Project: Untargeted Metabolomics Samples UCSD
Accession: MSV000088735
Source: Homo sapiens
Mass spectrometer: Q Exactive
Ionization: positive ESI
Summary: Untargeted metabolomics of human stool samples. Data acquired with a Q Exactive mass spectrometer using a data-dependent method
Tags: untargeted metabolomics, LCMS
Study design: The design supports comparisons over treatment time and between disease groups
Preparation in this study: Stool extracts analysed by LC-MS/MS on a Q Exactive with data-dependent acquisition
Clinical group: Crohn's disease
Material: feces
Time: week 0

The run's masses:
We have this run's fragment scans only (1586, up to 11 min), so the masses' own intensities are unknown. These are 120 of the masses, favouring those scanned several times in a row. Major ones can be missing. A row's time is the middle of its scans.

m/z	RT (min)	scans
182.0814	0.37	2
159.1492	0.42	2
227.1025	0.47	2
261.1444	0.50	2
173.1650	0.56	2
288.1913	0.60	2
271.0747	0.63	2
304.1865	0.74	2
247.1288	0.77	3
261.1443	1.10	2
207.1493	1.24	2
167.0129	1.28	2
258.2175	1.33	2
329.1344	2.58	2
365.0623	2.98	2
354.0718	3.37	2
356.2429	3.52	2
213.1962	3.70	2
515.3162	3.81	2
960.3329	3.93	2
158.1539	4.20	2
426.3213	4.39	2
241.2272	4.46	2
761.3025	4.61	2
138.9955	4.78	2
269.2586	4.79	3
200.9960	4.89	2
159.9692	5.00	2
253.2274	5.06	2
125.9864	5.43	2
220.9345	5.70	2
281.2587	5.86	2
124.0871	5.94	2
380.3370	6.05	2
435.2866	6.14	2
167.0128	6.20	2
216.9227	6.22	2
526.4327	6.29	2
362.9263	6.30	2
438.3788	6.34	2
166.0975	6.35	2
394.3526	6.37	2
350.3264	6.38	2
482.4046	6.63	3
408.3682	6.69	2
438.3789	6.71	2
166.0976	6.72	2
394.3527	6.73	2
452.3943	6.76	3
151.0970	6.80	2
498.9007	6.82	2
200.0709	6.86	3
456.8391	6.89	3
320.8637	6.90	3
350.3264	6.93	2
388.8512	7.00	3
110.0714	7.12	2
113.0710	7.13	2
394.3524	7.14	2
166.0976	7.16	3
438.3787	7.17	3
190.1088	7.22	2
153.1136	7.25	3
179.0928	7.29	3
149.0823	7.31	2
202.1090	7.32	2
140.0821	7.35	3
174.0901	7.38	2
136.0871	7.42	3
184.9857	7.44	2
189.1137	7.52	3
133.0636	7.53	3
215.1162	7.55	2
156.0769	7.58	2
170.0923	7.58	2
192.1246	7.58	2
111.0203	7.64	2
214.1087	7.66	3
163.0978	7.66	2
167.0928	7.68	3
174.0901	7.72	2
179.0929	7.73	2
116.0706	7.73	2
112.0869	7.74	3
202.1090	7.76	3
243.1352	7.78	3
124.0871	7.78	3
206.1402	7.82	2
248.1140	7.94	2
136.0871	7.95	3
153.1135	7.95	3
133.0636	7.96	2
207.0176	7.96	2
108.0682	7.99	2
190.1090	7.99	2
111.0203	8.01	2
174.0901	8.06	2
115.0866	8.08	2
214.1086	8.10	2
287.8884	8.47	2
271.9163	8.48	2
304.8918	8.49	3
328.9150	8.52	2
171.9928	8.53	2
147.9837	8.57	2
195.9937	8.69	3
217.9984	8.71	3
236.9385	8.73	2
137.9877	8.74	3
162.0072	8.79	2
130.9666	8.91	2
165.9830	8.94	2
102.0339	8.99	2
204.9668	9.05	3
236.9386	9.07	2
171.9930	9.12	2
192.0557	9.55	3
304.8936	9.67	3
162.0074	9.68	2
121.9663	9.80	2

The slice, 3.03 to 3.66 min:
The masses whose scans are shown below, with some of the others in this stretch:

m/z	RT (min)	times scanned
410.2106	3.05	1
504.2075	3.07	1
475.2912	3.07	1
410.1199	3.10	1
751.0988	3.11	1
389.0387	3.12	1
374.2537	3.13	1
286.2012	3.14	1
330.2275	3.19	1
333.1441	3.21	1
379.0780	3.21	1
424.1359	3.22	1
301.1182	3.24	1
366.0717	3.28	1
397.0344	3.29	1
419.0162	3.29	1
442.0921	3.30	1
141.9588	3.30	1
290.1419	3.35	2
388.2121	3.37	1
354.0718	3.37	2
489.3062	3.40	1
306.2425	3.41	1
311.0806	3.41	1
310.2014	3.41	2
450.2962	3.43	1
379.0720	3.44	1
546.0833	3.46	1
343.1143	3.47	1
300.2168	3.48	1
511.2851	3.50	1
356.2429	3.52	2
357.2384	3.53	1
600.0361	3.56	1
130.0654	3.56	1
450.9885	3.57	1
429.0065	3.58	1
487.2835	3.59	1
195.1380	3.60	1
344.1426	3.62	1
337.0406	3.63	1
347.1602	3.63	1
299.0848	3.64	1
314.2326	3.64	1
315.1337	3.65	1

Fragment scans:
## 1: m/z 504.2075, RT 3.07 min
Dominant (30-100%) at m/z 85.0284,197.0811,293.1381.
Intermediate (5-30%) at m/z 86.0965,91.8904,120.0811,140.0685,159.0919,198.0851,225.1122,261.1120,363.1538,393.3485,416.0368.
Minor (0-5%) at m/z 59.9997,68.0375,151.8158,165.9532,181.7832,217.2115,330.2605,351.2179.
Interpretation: Best ion formula, uncertain: C22H34NO12+.
Annotated peaks: 351.2179: C20H31O5+; 293.1381: C16H21O5+; 261.1120: C15H17O4+; 225.1122: C12H17O4+; 197.0811: C10H13O4+; 85.0284: C4H5O2+
Possible structures for C22H30O12 [M+NH4]+ (probability): CC=C(C)C(=O)OCC1(O)COC(OC2C(Oc3ccc(O)cc3)OC(CO)C(O)C2O)C1O: 0.10; other: 0.90

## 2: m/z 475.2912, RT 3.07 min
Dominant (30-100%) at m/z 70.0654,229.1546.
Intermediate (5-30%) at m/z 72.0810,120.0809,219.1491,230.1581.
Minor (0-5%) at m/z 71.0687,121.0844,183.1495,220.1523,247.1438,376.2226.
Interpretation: The ion is C25H39N4O5+. Likely class: Polypeptides.
Annotated peaks: 229.1546: C11H21N2O3+; 219.1491: C13H19N2O+; 120.0809: C8H10N+; 72.0810: C4H10N+; 70.0654: C4H8N+

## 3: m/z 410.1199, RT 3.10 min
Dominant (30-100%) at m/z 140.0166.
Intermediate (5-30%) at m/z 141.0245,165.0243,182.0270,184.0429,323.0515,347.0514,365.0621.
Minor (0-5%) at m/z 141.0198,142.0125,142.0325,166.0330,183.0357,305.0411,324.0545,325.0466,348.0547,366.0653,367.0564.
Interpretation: Best ion formula, uncertain: C18H24N3O4S2+.
Annotated peaks: 365.0621: C16H17N2O4S2+ (loss of C2H7N); 347.0514: C16H15N2O3S2+; 323.0515: C14H15N2O3S2+ (loss of C4H9NO); 184.0429: C8H10NO2S+; 182.0270: C8H8NO2S+; 141.0245: C6H7NOS+•; 140.0166: C6H6NOS+

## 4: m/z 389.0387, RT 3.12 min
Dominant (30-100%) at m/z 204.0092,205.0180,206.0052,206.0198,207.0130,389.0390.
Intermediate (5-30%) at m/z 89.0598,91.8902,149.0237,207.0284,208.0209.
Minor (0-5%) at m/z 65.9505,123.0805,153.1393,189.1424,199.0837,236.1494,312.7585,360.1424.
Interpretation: Small ions: 89.0598 C4H9O2+. Ranked ion formulas (unconfirmed): C10H16N4NaO7P2+ 0.37.

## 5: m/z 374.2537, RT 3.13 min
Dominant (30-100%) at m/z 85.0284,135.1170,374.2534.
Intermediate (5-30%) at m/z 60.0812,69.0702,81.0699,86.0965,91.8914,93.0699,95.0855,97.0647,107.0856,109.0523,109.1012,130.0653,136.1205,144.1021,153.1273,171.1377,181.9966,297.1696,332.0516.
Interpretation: Lipid: CAR 12:1;O2 (C19H35NO6, [M+H]+).
Annotated peaks: 374.2534: C19H36NO6+ precursor; 297.1696: C16H25O5+; 171.1377: C10H19O2+; 153.1273: C10H17O+; 144.1021: C7H14NO2+; 135.1170: C10H15+; 130.0653: C9H8N+; 109.1012: C8H13+; 109.0523: C6H7NO+•; 107.0856: C8H11+; 97.0647: C6H9O+; 95.0855: C7H11+; 93.0699: C7H9+; 86.0965: C5H12N+; 85.0284: C4H5O2+; 81.0699: C6H9+; 69.0702: C5H9+; 60.0812: C3H10N+

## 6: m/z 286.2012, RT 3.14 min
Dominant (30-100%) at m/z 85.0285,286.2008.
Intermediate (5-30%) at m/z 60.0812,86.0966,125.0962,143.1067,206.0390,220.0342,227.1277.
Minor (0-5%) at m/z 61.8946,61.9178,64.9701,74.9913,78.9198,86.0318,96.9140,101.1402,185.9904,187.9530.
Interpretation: CAR 8:1, C15H27NO4, [M+H]+; acylcarnitine by its class-specific fragments.
Annotated peaks: 286.2008: C15H28NO4+ precursor; 227.1277: C12H19O4+ (loss of C3H9N); 143.1067: C8H15O2+; 125.0962: C8H13O+; 86.0966: C5H12N+; 85.0285: C4H5O2+; 60.0812: C3H10N+

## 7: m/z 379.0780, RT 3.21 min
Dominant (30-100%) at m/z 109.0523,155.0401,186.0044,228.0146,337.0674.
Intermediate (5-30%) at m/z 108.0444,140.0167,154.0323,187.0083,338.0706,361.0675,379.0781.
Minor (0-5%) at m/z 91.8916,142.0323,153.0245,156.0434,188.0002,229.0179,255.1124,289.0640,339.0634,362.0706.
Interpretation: Best ion formula, uncertain: C17H19N2O4S2+.
Annotated peaks: 379.0781: C17H19N2O4S2+ precursor; 361.0675: C17H17N2O3S2+ (loss of H2O); 337.0674: C15H17N2O3S2+ (loss of C2H2O); 228.0146: C9H10NO2S2+; 186.0044: C7H8NOS2+; 155.0401: C7H9NOS+•; 154.0323: C7H8NOS+; 140.0167: C6H6NOS+; 109.0523: C6H7NO+•; 108.0444: C6H6NO+

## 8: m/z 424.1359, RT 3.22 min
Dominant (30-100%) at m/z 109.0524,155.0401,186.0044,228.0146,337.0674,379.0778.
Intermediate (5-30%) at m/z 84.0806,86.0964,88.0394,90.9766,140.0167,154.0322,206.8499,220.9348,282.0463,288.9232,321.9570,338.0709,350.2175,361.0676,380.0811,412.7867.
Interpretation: Best ion formula, uncertain: C19H26N3O4S2+.
Annotated peaks: 379.0778: C17H19N2O4S2+ (loss of C2H7N); 361.0676: C17H17N2O3S2+; 337.0674: C15H17N2O3S2+ (loss of C4H9NO); 228.0146: C9H10NO2S2+; 186.0044: C7H8NOS2+; 155.0401: C7H9NOS+•; 154.0322: C7H8NOS+; 140.0167: C6H6NOS+; 109.0524: C6H7NO+•; 88.0394: C3H6NO2+; 86.0964: C5H12N+; 84.0806: C5H10N+

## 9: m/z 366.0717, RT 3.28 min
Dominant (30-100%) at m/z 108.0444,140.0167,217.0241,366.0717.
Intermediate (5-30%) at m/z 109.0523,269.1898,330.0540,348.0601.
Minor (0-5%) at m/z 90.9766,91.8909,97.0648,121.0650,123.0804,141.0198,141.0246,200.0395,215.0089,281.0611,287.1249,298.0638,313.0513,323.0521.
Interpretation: Best ion formula, uncertain: C16H14F2N3O3S+. Another ion of the same compound would help confirm this.
Annotated peaks: 366.0717: C16H14F2N3O3S+ precursor; 298.0638: C15H12N3O2S+ (loss of CH2F2O); 215.0089: C8H5F2N2OS+; 121.0650: C8H9O+; 108.0444: C6H6NO+

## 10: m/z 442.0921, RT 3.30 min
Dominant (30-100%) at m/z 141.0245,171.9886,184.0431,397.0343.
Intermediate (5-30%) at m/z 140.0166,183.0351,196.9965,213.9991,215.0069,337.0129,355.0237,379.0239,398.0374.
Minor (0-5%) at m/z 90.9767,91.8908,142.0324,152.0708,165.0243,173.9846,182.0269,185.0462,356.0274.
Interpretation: Best ion formula, uncertain: C18H24N3O4S3+.
Annotated peaks: 397.0343: C16H17N2O4S3+ (loss of C2H7N); 379.0239: C16H15N2O3S3+; 355.0237: C14H15N2O3S3+ (loss of C4H9NO); 337.0129: C14H13N2O2S3+; 213.9991: C8H8NO2S2+; 184.0431: C8H10NO2S+; 183.0351: C8H9NO2S+•; 171.9886: C6H6NOS2+; 152.0708: C8H10NO2+; 142.0324: C6H8NOS+; 141.0245: C6H7NOS+•; 140.0166: C6H6NOS+

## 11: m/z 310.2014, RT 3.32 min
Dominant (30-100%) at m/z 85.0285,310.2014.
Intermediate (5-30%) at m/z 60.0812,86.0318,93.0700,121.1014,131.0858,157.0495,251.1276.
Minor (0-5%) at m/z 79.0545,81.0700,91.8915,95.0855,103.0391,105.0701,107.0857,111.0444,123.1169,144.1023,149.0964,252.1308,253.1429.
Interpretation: [M+H]+ of CAR 10:3, C17H27NO4 (rule-based lipid annotation).
Annotated peaks: 310.2014: C17H28NO4+ precursor; 251.1276: C14H19O4+ (loss of C3H9N); 157.0495: C7H9O4+; 131.0858: C10H11+; 121.1014: C9H13+; 93.0700: C7H9+; 85.0285: C4H5O2+; 81.0700: C6H9+; 60.0812: C3H10N+

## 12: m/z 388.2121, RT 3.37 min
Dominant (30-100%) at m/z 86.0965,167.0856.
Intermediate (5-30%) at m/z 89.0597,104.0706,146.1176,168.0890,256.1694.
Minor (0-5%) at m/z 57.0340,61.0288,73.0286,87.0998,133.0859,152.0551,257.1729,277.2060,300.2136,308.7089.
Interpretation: The ion is C22H30NO5+.
Annotated peaks: 256.1694: C17H22NO+; 167.0856: C13H11+; 146.1176: C7H16NO2+; 104.0706: C4H10NO2+; 86.0965: C5H12N+; 73.0286: C3H5O2+

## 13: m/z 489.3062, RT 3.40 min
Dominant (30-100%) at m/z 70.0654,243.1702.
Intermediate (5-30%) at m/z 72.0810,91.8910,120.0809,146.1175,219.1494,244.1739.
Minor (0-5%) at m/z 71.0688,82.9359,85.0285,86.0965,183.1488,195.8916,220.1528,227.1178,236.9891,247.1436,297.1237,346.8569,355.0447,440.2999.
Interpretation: Likely formula C26H40N4O5 ([M+H]+, ion C26H41N4O5+). Likely class: Polypeptides.
Annotated peaks: 243.1702: C12H23N2O3+; 219.1494: C13H19N2O+; 146.1175: C7H16NO2+; 120.0809: C8H10N+; 85.0285: C4H5O2+; 72.0810: C4H10N+; 70.0654: C4H8N+
Possible structures for C26H40N4O5 [M+H]+ (probability): COC(=O)C(CC(C)C)NC(=O)C1CCCN1C(=O)C(Cc1ccccc1)NC(=O)C(N)C(C)C (in silico): 0.16; other: 0.84

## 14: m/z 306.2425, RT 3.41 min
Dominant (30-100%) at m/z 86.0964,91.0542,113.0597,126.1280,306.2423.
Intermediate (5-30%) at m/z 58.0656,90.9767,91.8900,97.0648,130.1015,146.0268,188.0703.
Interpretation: The ion is C19H32NO2+.
Annotated peaks: 306.2423: C19H32NO2+ precursor; 126.1280: C8H16N+; 113.0597: C6H9O2+; 97.0648: C6H9O+; 91.0542: C7H7+; 86.0964: C5H12N+; 58.0656: C3H8N+

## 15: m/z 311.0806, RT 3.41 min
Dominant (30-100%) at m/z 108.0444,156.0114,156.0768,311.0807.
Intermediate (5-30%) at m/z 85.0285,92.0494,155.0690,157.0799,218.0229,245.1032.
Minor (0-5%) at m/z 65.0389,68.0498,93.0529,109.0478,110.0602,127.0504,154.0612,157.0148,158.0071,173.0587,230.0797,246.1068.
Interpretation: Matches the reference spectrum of Sulfadimethoxine. Formula C12H14N4O4S, ion [M+H]+, structure S(=O)(=O)(Nc1cc(OC)nc(OC)n1)c1ccc(N)cc1. Alternative with the same formula: Sulfadoxine (COc1ncnc(NS(=O)(=O)c2ccc(N)cc2)c1OC).
Annotated peaks: 311.0807: C12H15N4O4S+ precursor; 245.1032: C12H13N4O2+ (loss of H2O2S); 218.0229: C6H8N3O4S+ (loss of C6H7N); 156.0768: C6H10N3O2+; 156.0114: C6H6NO2S+; 154.0612: C6H8N3O2+; 127.0504: C5H7N2O2+; 110.0602: C6H8NO+; 108.0444: C6H6NO+; 92.0494: C6H6N+; 65.0389: C5H5+

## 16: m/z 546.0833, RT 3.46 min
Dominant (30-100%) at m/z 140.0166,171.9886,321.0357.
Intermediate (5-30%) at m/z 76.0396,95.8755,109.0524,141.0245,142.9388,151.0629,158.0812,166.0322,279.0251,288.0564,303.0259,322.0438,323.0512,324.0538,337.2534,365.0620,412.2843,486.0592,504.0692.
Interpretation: Small ions: 158.0812 C7H12NO3+, 76.0396 C2H6NO2+.

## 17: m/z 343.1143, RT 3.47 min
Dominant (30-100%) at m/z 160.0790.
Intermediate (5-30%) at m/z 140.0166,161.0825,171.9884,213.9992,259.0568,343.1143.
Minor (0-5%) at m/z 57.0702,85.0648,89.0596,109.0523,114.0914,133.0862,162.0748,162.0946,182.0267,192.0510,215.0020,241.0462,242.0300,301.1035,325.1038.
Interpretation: Best ion formula, uncertain: C15H23N2O3S2+.
Annotated peaks: 343.1143: C15H23N2O3S2+ precursor; 301.1035: C13H21N2O2S2+ (loss of C2H2O); 259.0568: C10H15N2O2S2+ (loss of C5H8O); 213.9992: C8H8NO2S2+; 171.9884: C6H6NOS2+; 162.0946: C7H16NOS+; 160.0790: C7H14NOS+; 140.0166: C6H6NOS+

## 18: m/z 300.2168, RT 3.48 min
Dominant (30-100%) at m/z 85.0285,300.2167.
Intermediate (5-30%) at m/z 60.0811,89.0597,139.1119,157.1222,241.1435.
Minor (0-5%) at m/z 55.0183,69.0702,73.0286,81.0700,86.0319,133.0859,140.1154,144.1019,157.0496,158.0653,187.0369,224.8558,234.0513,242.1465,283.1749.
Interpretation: Lipid: CAR 9:1 (C16H29NO4, [M+H]+). Double-bond position and branching are not determined.
Annotated peaks: 300.2167: C16H30NO4+ precursor; 241.1435: C13H21O4+ (loss of C3H9N); 157.1222: C9H17O2+; 139.1119: C9H15O+; 85.0285: C4H5O2+; 60.0811: C3H10N+

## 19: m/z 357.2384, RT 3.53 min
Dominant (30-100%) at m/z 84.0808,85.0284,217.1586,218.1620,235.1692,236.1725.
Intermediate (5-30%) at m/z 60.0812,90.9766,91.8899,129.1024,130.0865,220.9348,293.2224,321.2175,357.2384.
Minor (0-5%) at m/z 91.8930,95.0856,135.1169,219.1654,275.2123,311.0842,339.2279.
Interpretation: Likely formula C18H32N2O5 ([M+H]+, ion C18H33N2O5+).
Annotated peaks: 357.2384: C18H33N2O5+ precursor; 339.2279: C18H31N2O4+ (loss of H2O); 321.2175: C18H29N2O3+ (loss of 2 H2O); 293.2224: C17H29N2O2+ (loss of CH2O2 + H2O); 235.1692: C15H23O2+; 217.1586: C15H21O+; 130.0865: C6H12NO2+; 129.1024: C6H13N2O+; 85.0284: C4H5O2+; 84.0808: C5H10N+; 60.0812: C3H10N+

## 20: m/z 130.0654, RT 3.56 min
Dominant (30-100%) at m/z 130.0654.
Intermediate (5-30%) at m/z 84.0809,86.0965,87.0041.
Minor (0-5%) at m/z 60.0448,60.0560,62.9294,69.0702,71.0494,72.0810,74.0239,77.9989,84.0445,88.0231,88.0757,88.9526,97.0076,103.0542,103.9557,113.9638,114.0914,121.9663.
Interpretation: Best ion formula, uncertain: C9H8N+. Possibly formed in the source.

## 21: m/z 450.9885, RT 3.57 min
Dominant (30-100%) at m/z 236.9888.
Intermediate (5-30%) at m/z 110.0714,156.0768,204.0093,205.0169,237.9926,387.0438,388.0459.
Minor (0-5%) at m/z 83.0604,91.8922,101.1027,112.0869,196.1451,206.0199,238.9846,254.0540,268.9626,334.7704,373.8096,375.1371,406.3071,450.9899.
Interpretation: Small ions: 156.0768 C6H10N3O2+, 110.0714 C5H8N3+.

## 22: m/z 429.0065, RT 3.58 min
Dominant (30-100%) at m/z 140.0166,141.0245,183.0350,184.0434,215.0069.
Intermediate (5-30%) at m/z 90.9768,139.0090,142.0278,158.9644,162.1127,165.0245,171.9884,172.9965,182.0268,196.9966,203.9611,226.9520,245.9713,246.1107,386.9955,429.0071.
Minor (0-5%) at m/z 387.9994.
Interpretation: Possibly a dimer of the ion at 215.0069. Losses from the precursor: C2H2O to 386.9955. Small ions: 162.1127 C7H16NO3+.

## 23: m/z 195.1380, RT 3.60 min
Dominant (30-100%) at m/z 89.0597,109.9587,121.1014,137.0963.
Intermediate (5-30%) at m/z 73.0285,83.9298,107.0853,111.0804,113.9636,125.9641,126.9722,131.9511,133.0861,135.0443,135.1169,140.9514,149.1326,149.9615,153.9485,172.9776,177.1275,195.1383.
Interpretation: Likely formula C12H18O2 ([M+H]+, ion C12H19O2+).
Annotated peaks: 195.1383: C12H19O2+ precursor; 177.1275: C12H17O+ (loss of H2O); 149.1326: C11H17+ (loss of CH2O2); 137.0963: C9H13O+ (loss of C3H6O); 135.1169: C10H15+ (loss of C2H4O2); 121.1014: C9H13+ (loss of C3H6O2); 111.0804: C7H11O+ (loss of C5H8O); 107.0853: C8H11+ (loss of C4H8O2); 73.0285: C3H5O2+

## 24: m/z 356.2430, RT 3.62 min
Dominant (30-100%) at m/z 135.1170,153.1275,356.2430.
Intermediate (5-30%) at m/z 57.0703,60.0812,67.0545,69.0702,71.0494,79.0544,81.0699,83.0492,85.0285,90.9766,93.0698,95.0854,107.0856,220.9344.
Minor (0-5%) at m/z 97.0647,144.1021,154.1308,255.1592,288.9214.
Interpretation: Level 3: CAR 12:2;O | C19H33NO5 | [M+H]+. The places of the oxygens and of any double bond are not determined.
Annotated peaks: 356.2430: C19H34NO5+ precursor; 255.1592: C14H23O4+; 153.1275: C10H17O+; 144.1021: C7H14NO2+; 135.1170: C10H15+; 107.0856: C8H11+; 97.0647: C6H9O+; 95.0854: C7H11+; 93.0698: C7H9+; 85.0285: C4H5O2+; 83.0492: C5H7O+; 81.0699: C6H9+; 79.0544: C6H7+; 71.0494: C4H7O+; 69.0702: C5H9+; 67.0545: C5H7+; 60.0812: C3H10N+; 57.0703: C4H9+

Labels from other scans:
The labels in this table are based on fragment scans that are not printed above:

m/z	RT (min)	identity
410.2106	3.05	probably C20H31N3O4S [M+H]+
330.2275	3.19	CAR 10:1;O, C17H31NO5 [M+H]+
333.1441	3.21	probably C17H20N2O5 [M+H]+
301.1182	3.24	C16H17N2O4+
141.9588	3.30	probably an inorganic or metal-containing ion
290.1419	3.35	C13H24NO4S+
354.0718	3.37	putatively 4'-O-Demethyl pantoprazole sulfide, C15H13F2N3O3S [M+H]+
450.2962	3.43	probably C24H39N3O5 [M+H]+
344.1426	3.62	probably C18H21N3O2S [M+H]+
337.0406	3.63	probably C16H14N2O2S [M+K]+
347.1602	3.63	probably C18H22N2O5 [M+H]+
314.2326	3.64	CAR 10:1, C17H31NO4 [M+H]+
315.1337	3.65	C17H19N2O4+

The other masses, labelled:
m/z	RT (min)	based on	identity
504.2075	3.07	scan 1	tentatively C22H34NO12+
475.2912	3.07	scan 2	C25H39N4O5+
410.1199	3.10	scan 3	tentatively C18H24N3O4S2+
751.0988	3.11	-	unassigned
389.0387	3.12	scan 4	unassigned
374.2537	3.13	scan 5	CAR 12:1;O2, C19H35NO6 [M+H]+
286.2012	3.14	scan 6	CAR 8:1, C15H27NO4 [M+H]+
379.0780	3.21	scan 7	tentatively C17H19N2O4S2+
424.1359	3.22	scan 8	tentatively C19H26N3O4S2+
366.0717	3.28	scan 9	tentatively C16H14F2N3O3S+
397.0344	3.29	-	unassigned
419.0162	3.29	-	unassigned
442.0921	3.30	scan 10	tentatively C18H24N3O4S3+
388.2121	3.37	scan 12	C22H30NO5+
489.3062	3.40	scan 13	probably C26H40N4O5 [M+H]+
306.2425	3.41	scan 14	C19H32NO2+
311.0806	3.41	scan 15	putatively Sulfadimethoxine or an isomer, C12H14N4O4S [M+H]+, often an added standard
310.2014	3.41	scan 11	CAR 10:3, C17H27NO4 [M+H]+
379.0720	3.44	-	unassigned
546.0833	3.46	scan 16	unassigned
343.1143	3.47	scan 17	tentatively C15H23N2O3S2+
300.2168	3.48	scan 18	CAR 9:1, C16H29NO4 [M+H]+
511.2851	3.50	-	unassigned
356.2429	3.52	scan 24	CAR 12:2;O, C19H33NO5 [M+H]+
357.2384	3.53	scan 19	probably C18H32N2O5 [M+H]+
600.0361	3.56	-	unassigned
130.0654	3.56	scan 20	tentatively C9H8N+
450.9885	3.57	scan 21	unassigned
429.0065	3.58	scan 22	unassigned
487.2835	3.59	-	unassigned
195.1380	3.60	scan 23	probably C12H18O2 [M+H]+
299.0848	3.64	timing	probably [M+H]+ of the molecule that gives 337.0406 (C16H14N2O2S)

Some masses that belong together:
- At 3.63 min, 2 masses probably come from one molecule, C16H14N2O2S: 337.0406 [M+K]+ and 299.0848 [M+H]+.